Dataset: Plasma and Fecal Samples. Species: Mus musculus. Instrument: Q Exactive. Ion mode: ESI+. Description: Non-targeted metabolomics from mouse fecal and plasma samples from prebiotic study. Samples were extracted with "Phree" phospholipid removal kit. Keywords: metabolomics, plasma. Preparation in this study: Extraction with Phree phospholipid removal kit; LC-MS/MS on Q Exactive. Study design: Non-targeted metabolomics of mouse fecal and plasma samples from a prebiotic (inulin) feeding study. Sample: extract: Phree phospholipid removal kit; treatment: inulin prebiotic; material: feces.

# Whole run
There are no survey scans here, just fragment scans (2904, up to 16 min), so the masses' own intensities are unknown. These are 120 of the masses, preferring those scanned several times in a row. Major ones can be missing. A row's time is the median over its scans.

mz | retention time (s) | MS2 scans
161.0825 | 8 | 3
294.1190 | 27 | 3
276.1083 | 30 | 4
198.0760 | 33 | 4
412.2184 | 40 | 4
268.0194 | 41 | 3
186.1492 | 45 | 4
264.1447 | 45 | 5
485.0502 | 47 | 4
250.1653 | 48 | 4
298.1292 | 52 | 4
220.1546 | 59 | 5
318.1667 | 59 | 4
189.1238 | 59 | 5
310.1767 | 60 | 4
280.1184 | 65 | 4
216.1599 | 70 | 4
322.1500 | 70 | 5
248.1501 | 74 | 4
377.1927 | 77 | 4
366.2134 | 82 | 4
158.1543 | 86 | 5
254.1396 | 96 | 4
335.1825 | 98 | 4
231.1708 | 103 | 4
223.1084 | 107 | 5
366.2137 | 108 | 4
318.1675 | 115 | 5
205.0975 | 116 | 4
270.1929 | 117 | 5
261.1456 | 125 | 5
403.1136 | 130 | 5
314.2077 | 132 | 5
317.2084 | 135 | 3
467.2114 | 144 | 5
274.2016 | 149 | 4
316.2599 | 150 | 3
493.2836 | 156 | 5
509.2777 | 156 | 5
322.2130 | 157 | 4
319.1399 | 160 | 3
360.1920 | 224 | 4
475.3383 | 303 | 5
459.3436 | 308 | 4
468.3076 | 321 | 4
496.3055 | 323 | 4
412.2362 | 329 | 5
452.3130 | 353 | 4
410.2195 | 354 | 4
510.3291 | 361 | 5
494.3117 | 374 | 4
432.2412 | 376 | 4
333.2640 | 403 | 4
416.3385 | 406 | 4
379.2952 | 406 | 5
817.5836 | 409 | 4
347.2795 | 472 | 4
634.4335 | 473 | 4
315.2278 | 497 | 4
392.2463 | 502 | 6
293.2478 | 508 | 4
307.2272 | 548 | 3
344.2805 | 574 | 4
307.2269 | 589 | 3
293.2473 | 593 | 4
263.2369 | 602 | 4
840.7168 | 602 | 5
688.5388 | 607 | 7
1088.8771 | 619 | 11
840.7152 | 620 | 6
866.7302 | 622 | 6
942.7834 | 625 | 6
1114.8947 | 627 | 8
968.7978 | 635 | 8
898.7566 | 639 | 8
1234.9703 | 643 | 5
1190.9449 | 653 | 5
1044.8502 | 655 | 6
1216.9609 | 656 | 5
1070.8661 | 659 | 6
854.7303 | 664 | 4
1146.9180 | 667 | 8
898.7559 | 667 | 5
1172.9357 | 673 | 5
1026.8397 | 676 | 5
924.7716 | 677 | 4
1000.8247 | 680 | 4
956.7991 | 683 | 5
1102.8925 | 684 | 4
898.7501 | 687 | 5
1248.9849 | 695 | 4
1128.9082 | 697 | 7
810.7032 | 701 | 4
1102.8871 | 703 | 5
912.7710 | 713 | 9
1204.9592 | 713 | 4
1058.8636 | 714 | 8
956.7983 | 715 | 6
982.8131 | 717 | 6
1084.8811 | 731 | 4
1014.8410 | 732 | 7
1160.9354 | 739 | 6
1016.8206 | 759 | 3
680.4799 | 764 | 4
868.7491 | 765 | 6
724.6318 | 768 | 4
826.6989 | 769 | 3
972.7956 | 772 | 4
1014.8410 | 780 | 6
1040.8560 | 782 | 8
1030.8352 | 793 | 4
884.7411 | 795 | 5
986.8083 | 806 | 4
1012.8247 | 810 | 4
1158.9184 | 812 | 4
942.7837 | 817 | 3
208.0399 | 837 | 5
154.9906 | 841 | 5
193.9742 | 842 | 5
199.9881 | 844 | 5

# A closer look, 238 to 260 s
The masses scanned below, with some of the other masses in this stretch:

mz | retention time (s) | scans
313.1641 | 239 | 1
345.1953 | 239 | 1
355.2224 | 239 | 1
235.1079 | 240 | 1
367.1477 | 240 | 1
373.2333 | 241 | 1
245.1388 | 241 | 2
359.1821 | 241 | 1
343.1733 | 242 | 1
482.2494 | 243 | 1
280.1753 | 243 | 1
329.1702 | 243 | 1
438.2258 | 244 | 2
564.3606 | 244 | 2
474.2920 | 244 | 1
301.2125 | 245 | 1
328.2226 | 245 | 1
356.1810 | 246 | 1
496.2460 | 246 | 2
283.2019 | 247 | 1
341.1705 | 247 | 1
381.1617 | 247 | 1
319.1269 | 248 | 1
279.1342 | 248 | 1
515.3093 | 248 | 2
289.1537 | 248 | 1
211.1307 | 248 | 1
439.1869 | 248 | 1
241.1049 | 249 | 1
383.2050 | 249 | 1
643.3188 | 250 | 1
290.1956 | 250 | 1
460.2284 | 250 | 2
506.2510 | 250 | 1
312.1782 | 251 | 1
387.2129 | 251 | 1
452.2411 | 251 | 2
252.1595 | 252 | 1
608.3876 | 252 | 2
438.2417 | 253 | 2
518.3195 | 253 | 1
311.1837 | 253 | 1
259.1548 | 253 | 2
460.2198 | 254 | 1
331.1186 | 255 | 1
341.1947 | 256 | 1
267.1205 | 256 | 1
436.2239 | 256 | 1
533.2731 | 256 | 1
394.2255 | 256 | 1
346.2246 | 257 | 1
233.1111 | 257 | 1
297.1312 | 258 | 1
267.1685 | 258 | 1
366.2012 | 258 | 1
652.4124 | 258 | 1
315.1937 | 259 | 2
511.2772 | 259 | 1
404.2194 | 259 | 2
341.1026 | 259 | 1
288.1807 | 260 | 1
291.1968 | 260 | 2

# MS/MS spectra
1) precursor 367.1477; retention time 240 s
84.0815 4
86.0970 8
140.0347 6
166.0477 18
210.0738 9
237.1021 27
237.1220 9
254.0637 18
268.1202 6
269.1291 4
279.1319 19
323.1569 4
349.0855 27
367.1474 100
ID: Neutral losses: CO2 to 323.1569. By mass alone: 140.0347 C6H6NO3+, 86.0970 C5H12N+, 84.0815 C5H10N+. Possible markers: 86.0970 (leucine or isoleucine immonium).

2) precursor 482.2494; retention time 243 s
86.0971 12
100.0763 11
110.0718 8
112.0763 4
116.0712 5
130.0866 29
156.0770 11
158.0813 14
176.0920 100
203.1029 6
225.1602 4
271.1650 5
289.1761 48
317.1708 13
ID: By mass alone: 156.0770 C6H10N3O2+, 130.0866 C6H12NO2+, 100.0763 C5H10NO+, 86.0971 C5H12N+. Candidate ion formulas, none certain: C23H36N3O8+, score 0.17.

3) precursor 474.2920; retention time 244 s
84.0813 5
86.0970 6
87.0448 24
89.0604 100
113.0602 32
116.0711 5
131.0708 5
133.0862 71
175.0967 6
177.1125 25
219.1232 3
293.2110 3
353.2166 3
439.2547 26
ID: Likely formula C20H40O11 ([M+NH4]+, ion C20H44NO11+).
Annotated peaks: m/z 87.0448 C4H7O2+ | m/z 89.0604 C4H9O2+ | m/z 113.0602 C6H9O2+ | m/z 131.0708 C6H11O3+ | m/z 133.0862 C6H13O3+ | m/z 175.0967 C8H15O4+ | m/z 177.1125 C8H17O4+ | m/z 439.2547 C20H39O10+ loss of H2O + NH3
Chance of each structure for C20H40O11 [M+NH4]+: O=C(O)CCCOCCOCCOCCOCCOCCOCCOCCOCCO (in silico) 0.07 | COC(=O)CCOCCOCCOCCOCCOCCOCCOCCOCCO 0.06 | not listed 0.87

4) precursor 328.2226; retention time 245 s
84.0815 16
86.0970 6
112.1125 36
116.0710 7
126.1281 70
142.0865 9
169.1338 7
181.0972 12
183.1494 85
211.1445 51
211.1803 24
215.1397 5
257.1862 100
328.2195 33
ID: By mass alone: 126.1281 C8H16N+, 116.0710 C5H10NO2+, 112.1125 C7H14N+, 86.0970 C5H12N+, 84.0815 C5H10N+. Possible markers: 84.0815 (lysine or pipecolate immonium). Candidate ion formulas, none certain: C16H30N3O4+, score 0.30.

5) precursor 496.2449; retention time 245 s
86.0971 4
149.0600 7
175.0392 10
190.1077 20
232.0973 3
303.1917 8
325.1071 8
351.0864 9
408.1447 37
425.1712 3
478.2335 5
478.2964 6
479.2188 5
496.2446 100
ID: Likely formula C27H33N3O6 ([M+H]+, ion C27H34N3O6+). This scan alone may not settle the call.
Annotated peaks: m/z 86.0971 C5H12N+ | m/z 149.0600 C9H9O2+ | m/z 175.0392 C10H7O3+ | m/z 190.1077 C8H16NO4+ | m/z 232.0973 C13H14NO3+ | m/z 303.1917 C14H27N2O5+ loss of C13H7NO | m/z 325.1071 C19H17O5+ loss of C8H17N3O | m/z 351.0864 C20H15O6+ loss of C7H19N3 | m/z 408.1447 C23H22NO6+ loss of C4H12N2 | m/z 425.1712 C23H25N2O6+ loss of C4H9N | m/z 478.2335 C27H32N3O5+ loss of H2O | m/z 479.2188 C27H31N2O6+ loss of NH3 | m/z 496.2446 precursor
Chance of each structure for C27H33N3O6 [M+H]+: COc1ccc2cc1Oc1cc(cc(OC)c1O)C=CC(=O)NCCCCNCCCNC(=O)C=C2 0.06 | COc1cc2ccc1Oc1cc(cc(OC)c1O)C=CC(=O)NCCCCNCCCNC(=O)C=C2 (in silico) 0.04 | COc1c2ccc(c1OC)Oc1cc(ccc1O)C=CC(=O)NCCCNCCCCNC(=O)C=C2 0.03 | not listed 0.87

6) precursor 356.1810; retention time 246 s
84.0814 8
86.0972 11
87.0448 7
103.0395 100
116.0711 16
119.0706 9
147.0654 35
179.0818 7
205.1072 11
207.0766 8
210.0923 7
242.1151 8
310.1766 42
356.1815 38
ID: Tentative composition C16H26N3O6+.
Annotated peaks: m/z 84.0814 C5H10N+ | m/z 86.0972 C5H12N+ | m/z 87.0448 C4H7O2+ | m/z 103.0395 C4H7O3+ | m/z 116.0711 C5H10NO2+ | m/z 119.0706 C5H11O3+ | m/z 147.0654 C6H11O4+ | m/z 179.0818 C9H11N2O2+ loss of C7H15NO4 | m/z 205.1072 C9H17O5+ loss of C7H9N3O | m/z 207.0766 C10H11N2O3+ loss of C6H15NO3 | m/z 210.0923 C14H12NO+ | m/z 310.1766 C15H24N3O4+ loss of CH2O2 | m/z 356.1815 precursor

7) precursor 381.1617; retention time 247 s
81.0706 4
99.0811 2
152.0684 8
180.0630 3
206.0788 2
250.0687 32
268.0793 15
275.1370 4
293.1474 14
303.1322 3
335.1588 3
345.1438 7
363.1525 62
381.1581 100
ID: Neutral losses: H2O to 363.1525. By mass alone: 81.0706 C6H9+.

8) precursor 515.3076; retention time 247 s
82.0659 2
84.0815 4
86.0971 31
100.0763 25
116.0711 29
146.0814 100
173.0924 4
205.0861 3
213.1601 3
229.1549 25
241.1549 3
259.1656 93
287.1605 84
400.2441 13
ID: By mass alone: 146.0814 C6H12NO3+, 116.0711 C5H10NO2+, 100.0763 C5H10NO+, 86.0971 C5H12N+. Possible markers: 86.0971 (leucine or isoleucine immonium). Candidate ion formulas, none certain: C24H43N4O8+, score 0.09.

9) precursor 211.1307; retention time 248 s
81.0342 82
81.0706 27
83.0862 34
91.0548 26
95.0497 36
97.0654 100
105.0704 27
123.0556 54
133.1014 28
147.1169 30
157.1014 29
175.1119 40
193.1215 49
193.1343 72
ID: Neutral losses: H2O to 193.1215. By mass alone: 83.0862 C6H11+.

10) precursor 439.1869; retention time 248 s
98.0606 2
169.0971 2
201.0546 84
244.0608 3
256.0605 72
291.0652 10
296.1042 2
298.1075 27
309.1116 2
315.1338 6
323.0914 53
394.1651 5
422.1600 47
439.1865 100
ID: Likely formula C24H26N2O6 ([M+H]+, ion C24H27N2O6+).
Annotated peaks: m/z 201.0546 C12H9O3+ | m/z 256.0605 C14H10NO4+ loss of C10H17NO2 | m/z 291.0652 C18H11O4+ loss of C6H16N2O2 | m/z 298.1075 C17H16NO4+ loss of C7H11NO2 | m/z 315.1338 C17H19N2O4+ loss of C7H8O2 | m/z 323.0914 C19H15O5+ loss of C5H12N2O | m/z 394.1651 C23H24NO5+ loss of CH3NO | m/z 422.1600 C24H24NO6+ loss of NH3 | m/z 439.1865 precursor

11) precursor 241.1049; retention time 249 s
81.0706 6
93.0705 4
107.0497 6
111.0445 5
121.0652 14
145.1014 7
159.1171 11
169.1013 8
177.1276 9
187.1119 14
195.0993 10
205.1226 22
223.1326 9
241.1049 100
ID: Tentative composition C10H18NaO5+. This ion alone may not settle the call.

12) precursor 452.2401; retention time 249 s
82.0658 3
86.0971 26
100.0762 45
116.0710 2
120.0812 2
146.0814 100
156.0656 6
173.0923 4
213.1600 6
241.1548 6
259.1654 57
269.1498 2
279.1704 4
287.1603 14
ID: Likely formula C22H33N3O7 ([M+H]+, ion C22H34N3O7+). Class: Carboxylic acids and derivatives.
Annotated peaks: m/z 86.0971 C5H12N+ | m/z 100.0762 C5H10NO+ | m/z 146.0814 C6H12NO3+ | m/z 156.0656 C7H10NO3+ | m/z 213.1600 C11H21N2O2+ | m/z 241.1548 C12H21N2O3+ | m/z 259.1654 C12H23N2O4+ loss of C10H11NO3 | m/z 287.1603 C13H23N2O5+ loss of C9H11NO2

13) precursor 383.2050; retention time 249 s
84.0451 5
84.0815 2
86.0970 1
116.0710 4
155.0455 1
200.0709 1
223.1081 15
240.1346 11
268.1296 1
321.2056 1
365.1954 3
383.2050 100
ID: Neutral losses: H2O to 365.1954. By mass alone: 155.0455 C6H7N2O3+, 116.0710 C5H10NO2+, 86.0970 C5H12N+, 84.0815 C5H10N+, 84.0451 C4H6NO+. Possible markers: 84.0451 (glutamate or glutamine fragment). Candidate ion formulas, none certain: C16H27N6O5+, score 0.17; C14H32N4O6P+, score 0.09.

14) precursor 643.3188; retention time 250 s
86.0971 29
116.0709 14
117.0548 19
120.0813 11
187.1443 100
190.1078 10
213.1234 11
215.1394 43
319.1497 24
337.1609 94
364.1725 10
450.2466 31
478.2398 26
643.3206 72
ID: By mass alone: 120.0813 C8H10N+, 117.0548 C5H9O3+, 116.0709 C5H10NO2+, 86.0971 C5H12N+. Possible markers: 86.0971 (leucine or isoleucine immonium).

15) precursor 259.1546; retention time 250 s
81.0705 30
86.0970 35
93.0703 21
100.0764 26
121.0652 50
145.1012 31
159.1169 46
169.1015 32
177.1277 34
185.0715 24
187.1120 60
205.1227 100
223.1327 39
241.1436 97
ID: Neutral losses: H2O to 241.1436, 2 H2O to 223.1327, 3 H2O to 205.1227. By mass alone: 100.0764 C5H10NO+, 93.0703 C7H9+, 86.0970 C5H12N+, 81.0705 C6H9+. Possible markers: 86.0970 (leucine or isoleucine immonium).

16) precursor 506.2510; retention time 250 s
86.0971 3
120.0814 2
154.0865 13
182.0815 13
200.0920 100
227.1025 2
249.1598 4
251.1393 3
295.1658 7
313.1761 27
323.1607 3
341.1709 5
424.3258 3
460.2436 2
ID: Likely formula C25H35N3O8 ([M+H]+, ion C25H36N3O8+). This scan alone may not settle the call.
Annotated peaks: m/z 154.0865 C8H12NO2+ | m/z 182.0815 C9H12NO3+ | m/z 200.0920 C9H14NO4+ | m/z 249.1598 C14H21N2O2+ | m/z 295.1658 C15H23N2O4+ | m/z 313.1761 C15H25N2O5+ loss of C10H11NO3 | m/z 341.1709 C16H25N2O6+ loss of C9H11NO2

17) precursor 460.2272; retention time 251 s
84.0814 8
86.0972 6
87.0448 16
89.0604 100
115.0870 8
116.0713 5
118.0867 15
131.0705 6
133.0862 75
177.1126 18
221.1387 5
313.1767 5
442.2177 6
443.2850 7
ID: By mass alone: 118.0867 C5H12NO2+, 116.0713 C5H10NO2+, 115.0870 C5H11N2O+, 89.0604 C4H9O2+, 87.0448 C4H7O2+, 86.0972 C5H12N+, 84.0814 C5H10N+. Possible markers: 89.0604 (polyethylene glycol unit). Candidate ion formulas, none certain: C20H34N3O9+, score 0.12.

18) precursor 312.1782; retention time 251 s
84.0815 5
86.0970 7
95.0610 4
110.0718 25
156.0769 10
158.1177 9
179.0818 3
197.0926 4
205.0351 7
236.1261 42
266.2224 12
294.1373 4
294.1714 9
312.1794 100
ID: Likely formula C14H27NO5 ([M+Na]+, ion C14H27NNaO5+). This ion alone may not settle the call.
Annotated peaks: m/z 84.0815 C5H10N+ | m/z 86.0970 C5H12N+ | m/z 158.1177 C8H16NO2+ loss of C6H11NaO3 | m/z 236.1261 C11H19NNaO3+ loss of C3H8O2 | m/z 312.1794 precursor

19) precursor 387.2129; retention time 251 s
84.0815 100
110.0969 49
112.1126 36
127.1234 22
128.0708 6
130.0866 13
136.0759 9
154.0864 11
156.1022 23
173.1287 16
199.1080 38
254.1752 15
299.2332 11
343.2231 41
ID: Neutral losses: CO2 to 343.2231. By mass alone: 130.0866 C6H12NO2+, 127.1234 C7H15N2+, 112.1126 C7H14N+, 110.0969 C7H12N+, 84.0815 C5H10N+. Possible markers: 84.0815 (lysine or pipecolate immonium). Candidate ion formulas, none certain: C18H31N2O7+, score 0.43.

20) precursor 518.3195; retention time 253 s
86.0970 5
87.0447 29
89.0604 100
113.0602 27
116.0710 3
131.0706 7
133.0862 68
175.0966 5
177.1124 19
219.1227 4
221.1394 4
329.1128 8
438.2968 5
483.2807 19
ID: Likely formula C22H44O12 ([M+NH4]+, ion C22H48NO12+).
Annotated peaks: m/z 87.0447 C4H7O2+ | m/z 89.0604 C4H9O2+ | m/z 113.0602 C6H9O2+ | m/z 131.0706 C6H11O3+ | m/z 133.0862 C6H13O3+ | m/z 175.0966 C8H15O4+ | m/z 177.1124 C8H17O4+ | m/z 219.1227 C10H19O5+ | m/z 221.1394 C10H21O5+ | m/z 483.2807 C22H43O11+ loss of H2O + NH3
Chance of each structure for C22H44O12 [M+NH4]+: COC(=O)CCOCCOCCOCCOCCOCCOCCOCCOCCOCCO 0.18 | O=CCOCCOCCOCCOCCOCCOCCOCCOCCOCCOCCO (in silico) 0.04 | not listed 0.78

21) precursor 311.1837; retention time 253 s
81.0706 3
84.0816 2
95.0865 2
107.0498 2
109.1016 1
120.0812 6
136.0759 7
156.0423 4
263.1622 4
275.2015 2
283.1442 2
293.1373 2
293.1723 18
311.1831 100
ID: By mass alone: 120.0812 C8H10N+, 109.1016 C8H13+, 107.0498 C7H7O+, 95.0865 C7H11+, 84.0816 C5H10N+, 81.0706 C6H9+. Possible markers: 120.0812 (phenylalanine immonium).

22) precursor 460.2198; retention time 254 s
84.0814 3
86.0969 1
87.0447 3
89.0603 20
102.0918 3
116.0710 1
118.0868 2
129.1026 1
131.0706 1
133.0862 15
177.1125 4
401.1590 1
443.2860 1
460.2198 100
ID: Tentatively Dicoumaroyl Spermidine, O=C(C=Cc1ccc(O)cc1)NCCCCNCCCNC(=O)C=Cc1ccc(O)cc1 or a related isomer (C25H31N3O4, [M+Na]+). This ion alone may not settle the call.
Annotated peaks: m/z 84.0814 C5H10N+ | m/z 86.0969 C5H12N+ | m/z 87.0447 C4H7O2+ | m/z 102.0918 C5H12NO+ | m/z 116.0710 C5H10NO2+ | m/z 118.0868 C5H12NO2+ | m/z 129.1026 C6H13N2O+ | m/z 131.0706 C6H11O3+ | m/z 460.2198 precursor

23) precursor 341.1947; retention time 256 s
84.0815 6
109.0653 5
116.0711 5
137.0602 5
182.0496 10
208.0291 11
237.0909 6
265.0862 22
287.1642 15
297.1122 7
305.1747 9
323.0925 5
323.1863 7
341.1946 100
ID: Reads as metal adduct ion.

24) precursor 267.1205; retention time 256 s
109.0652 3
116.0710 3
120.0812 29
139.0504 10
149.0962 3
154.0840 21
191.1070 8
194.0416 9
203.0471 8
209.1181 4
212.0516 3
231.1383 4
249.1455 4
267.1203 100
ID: By mass alone: 120.0812 C8H10N+, 116.0710 C5H10NO2+, 109.0652 C7H9O+. Possible markers: 120.0812 (phenylalanine immonium).

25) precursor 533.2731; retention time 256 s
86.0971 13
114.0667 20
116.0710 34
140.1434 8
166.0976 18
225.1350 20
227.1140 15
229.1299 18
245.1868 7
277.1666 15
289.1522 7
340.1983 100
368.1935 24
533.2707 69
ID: By mass alone: 166.0976 C8H12N3O+, 140.1434 C9H18N+, 116.0710 C5H10NO2+, 86.0971 C5H12N+. Candidate ion formulas, none certain: C25H37N6O7+, score 0.17.

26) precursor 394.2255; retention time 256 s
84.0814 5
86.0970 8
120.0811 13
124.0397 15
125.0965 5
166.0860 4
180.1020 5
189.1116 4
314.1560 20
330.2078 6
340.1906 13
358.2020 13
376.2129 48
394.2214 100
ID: Tentative composition C21H32NO6+.
Annotated peaks: m/z 84.0814 C5H10N+ | m/z 86.0970 C5H12N+ | m/z 120.0811 C8H10N+ | m/z 124.0397 C6H6NO2+ | m/z 125.0965 C8H13O+ | m/z 166.0860 C9H12NO2+ | m/z 180.1020 C10H14NO2+ | m/z 189.1116 C9H17O4+ | m/z 330.2078 C20H28NO3+ loss of CH2O2 + H2O | m/z 340.1906 C21H26NO3+ loss of 3 H2O | m/z 358.2020 C21H28NO4+ loss of 2 H2O | m/z 376.2129 C21H30NO5+ loss of H2O | m/z 394.2214 precursor

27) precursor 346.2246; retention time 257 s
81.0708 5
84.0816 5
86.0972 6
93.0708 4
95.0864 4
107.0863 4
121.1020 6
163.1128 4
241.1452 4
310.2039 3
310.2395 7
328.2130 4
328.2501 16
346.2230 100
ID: Neutral losses: 2 H2O to 310.2039. By mass alone: 121.1020 C9H13+, 107.0863 C8H11+, 95.0864 C7H11+, 93.0708 C7H9+, 86.0972 C5H12N+, 84.0816 C5H10N+, 81.0708 C6H9+. Possible markers: 86.0972 (leucine or isoleucine immonium), 84.0816 (lysine or pipecolate immonium).

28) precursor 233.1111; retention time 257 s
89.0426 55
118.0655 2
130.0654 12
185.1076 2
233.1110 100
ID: Tentative composition C13H17N2S+.
Annotated peaks: m/z 89.0426 C4H9S+ loss of C9H8N2 | m/z 118.0655 C8H8N+ loss of C5H9NS | m/z 130.0654 C9H8N+ loss of C4H9NS | m/z 185.1076 C12H13N2+ loss of CH4S | m/z 233.1110 precursor
Chance of each structure for C13H18N2OS [M+H-H2O]+: 3-(4-aminophenyl)-N-(3-methylsulfanylpropyl)prop-2-enamide, CSCCCNC(=O)C=Cc1ccc(N)cc1 0.15 | CSCCCNC(=O)C1Cc2ccccc2N1 0.08 | not listed 0.77

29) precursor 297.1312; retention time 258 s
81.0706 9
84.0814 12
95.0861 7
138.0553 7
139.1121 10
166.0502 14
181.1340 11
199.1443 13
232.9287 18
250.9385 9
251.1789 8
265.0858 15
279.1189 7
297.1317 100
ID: By mass alone: 139.1121 C9H15O+, 138.0553 C7H8NO2+, 95.0861 C7H11+, 84.0814 C5H10N+, 81.0706 C6H9+. Possible markers: 84.0814 (lysine or pipecolate immonium).

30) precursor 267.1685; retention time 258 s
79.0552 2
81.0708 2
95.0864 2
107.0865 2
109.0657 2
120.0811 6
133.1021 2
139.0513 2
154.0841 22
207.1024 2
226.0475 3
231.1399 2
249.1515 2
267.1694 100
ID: Tentatively Leucylleucine, CC(C)CC(N)C(=O)NC(CC(C)C)C(=O)O or a related isomer (C12H24N2O3, [M+Na]+). Class: Carboxylic acids and derivatives.
Annotated peaks: m/z 79.0552 C6H7+ | m/z 81.0708 C6H9+ loss of C6H15N2NaO3 | m/z 95.0864 C7H11+ loss of C5H13N2NaO3 | m/z 107.0865 C8H11+ | m/z 109.0657 C7H9O+ | m/z 120.0811 C8H10N+ | m/z 133.1021 C10H13+ | m/z 154.0841 C6H13NNaO2+ loss of C6H11NO | m/z 267.1694 precursor
Chance of each structure for C12H24N2O3 [M+Na]+: Leucylleucine, CC(C)CC(N)C(=O)NC(CC(C)C)C(=O)O 0.25 | H-Ile-Leu-OH, CCC(C)C(N)C(=O)NC(CC(C)C)C(=O)O 0.13 | Isoleucylisoleucine, CCC(C)C(N)C(=O)NC(C(=O)O)C(C)CC 0.07 | H-Leu-Ile-OH, CCC(C)C(NC(=O)C(N)CC(C)C)C(=O)O 0.03 | not listed 0.52

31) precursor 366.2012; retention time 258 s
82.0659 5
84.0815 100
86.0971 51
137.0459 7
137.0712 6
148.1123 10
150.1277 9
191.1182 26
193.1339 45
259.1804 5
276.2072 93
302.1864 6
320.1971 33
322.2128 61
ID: Neutral losses: CO2 to 322.2128, CH2O2 to 320.1971. By mass alone: 150.1277 C10H16N+, 148.1123 C10H14N+, 137.0712 C7H9N2O+, 86.0971 C5H12N+, 84.0815 C5H10N+. Possible markers: 86.0971 (leucine or isoleucine immonium), 84.0815 (lysine or pipecolate immonium). Candidate ion formulas, none certain: C18H28N3O5+, score 0.35.

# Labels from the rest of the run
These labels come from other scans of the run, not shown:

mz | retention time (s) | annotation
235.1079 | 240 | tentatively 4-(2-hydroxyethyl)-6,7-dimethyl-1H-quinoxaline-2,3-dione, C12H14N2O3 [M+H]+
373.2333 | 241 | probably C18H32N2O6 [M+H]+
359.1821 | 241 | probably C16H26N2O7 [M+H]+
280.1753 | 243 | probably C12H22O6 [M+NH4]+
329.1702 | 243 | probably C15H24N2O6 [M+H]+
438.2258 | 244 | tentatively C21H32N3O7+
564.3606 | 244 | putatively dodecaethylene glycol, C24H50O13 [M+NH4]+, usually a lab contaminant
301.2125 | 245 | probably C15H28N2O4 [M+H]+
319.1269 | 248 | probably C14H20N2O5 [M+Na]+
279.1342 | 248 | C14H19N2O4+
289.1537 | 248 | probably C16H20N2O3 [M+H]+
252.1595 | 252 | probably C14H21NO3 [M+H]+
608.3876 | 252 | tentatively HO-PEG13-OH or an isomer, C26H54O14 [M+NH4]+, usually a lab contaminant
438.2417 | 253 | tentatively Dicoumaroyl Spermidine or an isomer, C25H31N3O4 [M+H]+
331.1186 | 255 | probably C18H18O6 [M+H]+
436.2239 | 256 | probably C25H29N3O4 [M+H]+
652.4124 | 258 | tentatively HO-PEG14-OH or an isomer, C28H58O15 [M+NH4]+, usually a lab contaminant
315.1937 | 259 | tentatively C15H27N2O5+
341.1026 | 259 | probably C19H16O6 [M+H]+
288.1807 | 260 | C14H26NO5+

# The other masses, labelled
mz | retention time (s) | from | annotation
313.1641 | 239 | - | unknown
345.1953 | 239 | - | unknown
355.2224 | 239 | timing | probably [M+H-H2O]+ of the molecule that gives 373.2333 (C18H32N2O6)
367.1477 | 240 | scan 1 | unknown
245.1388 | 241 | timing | probably [M+H-H2O]+ of the molecule that gives 280.1753 (C12H22O6)
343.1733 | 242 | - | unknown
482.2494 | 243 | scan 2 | unknown
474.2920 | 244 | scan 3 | probably C20H40O11 [M+NH4]+, in a PEG-type series, so probably a contaminant
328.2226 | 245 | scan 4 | unknown
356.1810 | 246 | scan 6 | tentatively C16H26N3O6+
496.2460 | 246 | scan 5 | probably C27H33N3O6 [M+H]+
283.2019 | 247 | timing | probably [M+H-H2O]+ of the molecule that gives 301.2125 (C15H28N2O4)
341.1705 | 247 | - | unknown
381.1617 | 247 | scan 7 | unknown
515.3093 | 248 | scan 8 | unknown
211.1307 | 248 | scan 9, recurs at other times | unknown (perhaps background, or a peak's tail)
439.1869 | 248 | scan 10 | probably C24H26N2O6 [M+H]+
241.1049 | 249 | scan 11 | tentatively C10H18NaO5+
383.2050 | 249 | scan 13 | unknown
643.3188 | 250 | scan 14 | unknown
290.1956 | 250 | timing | probably [M+H]+ of the molecule that gives 312.1782 (C14H27NO5)
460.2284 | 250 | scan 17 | unknown
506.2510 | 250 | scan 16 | probably C25H35N3O8 [M+H]+
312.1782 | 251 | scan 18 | probably C14H27NO5 [M+Na]+
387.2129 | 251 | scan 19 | unknown
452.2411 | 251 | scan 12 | probably C22H33N3O7 [M+H]+
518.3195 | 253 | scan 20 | probably C22H44O12 [M+NH4]+, in a PEG-type series, so probably a contaminant
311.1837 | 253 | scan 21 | unknown
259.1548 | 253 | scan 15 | unknown
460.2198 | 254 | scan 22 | tentatively Dicoumaroyl Spermidine or an isomer, C25H31N3O4 [M+Na]+
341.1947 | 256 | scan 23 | probably a metal adduct ion
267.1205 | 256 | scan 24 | unknown
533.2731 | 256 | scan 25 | unknown
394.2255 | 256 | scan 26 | tentatively C21H32NO6+
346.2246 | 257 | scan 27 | unknown
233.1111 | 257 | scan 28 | tentatively C13H17N2S+
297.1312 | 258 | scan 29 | unknown
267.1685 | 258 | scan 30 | tentatively Leucylleucine or an isomer, C12H24N2O3 [M+Na]+
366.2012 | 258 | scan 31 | unknown
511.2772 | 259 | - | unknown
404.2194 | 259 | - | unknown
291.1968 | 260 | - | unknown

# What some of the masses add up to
- At 241 s, 2 masses probably come from one molecule, C18H32N2O6: 373.2333 [M+H]+ and 355.2224 [M+H-H2O]+.
- At 243 s, 2 masses probably come from one molecule, C12H22O6: 280.1753 [M+NH4]+ and 245.1388 [M+H-H2O]+.
- At 245 s, 2 masses probably come from one molecule, C15H28N2O4: 301.2125 [M+H]+ and 283.2019 [M+H-H2O]+.
- At 251 s, 2 masses probably come from one molecule, C14H27NO5: 312.1782 [M+Na]+ and 290.1956 [M+H]+.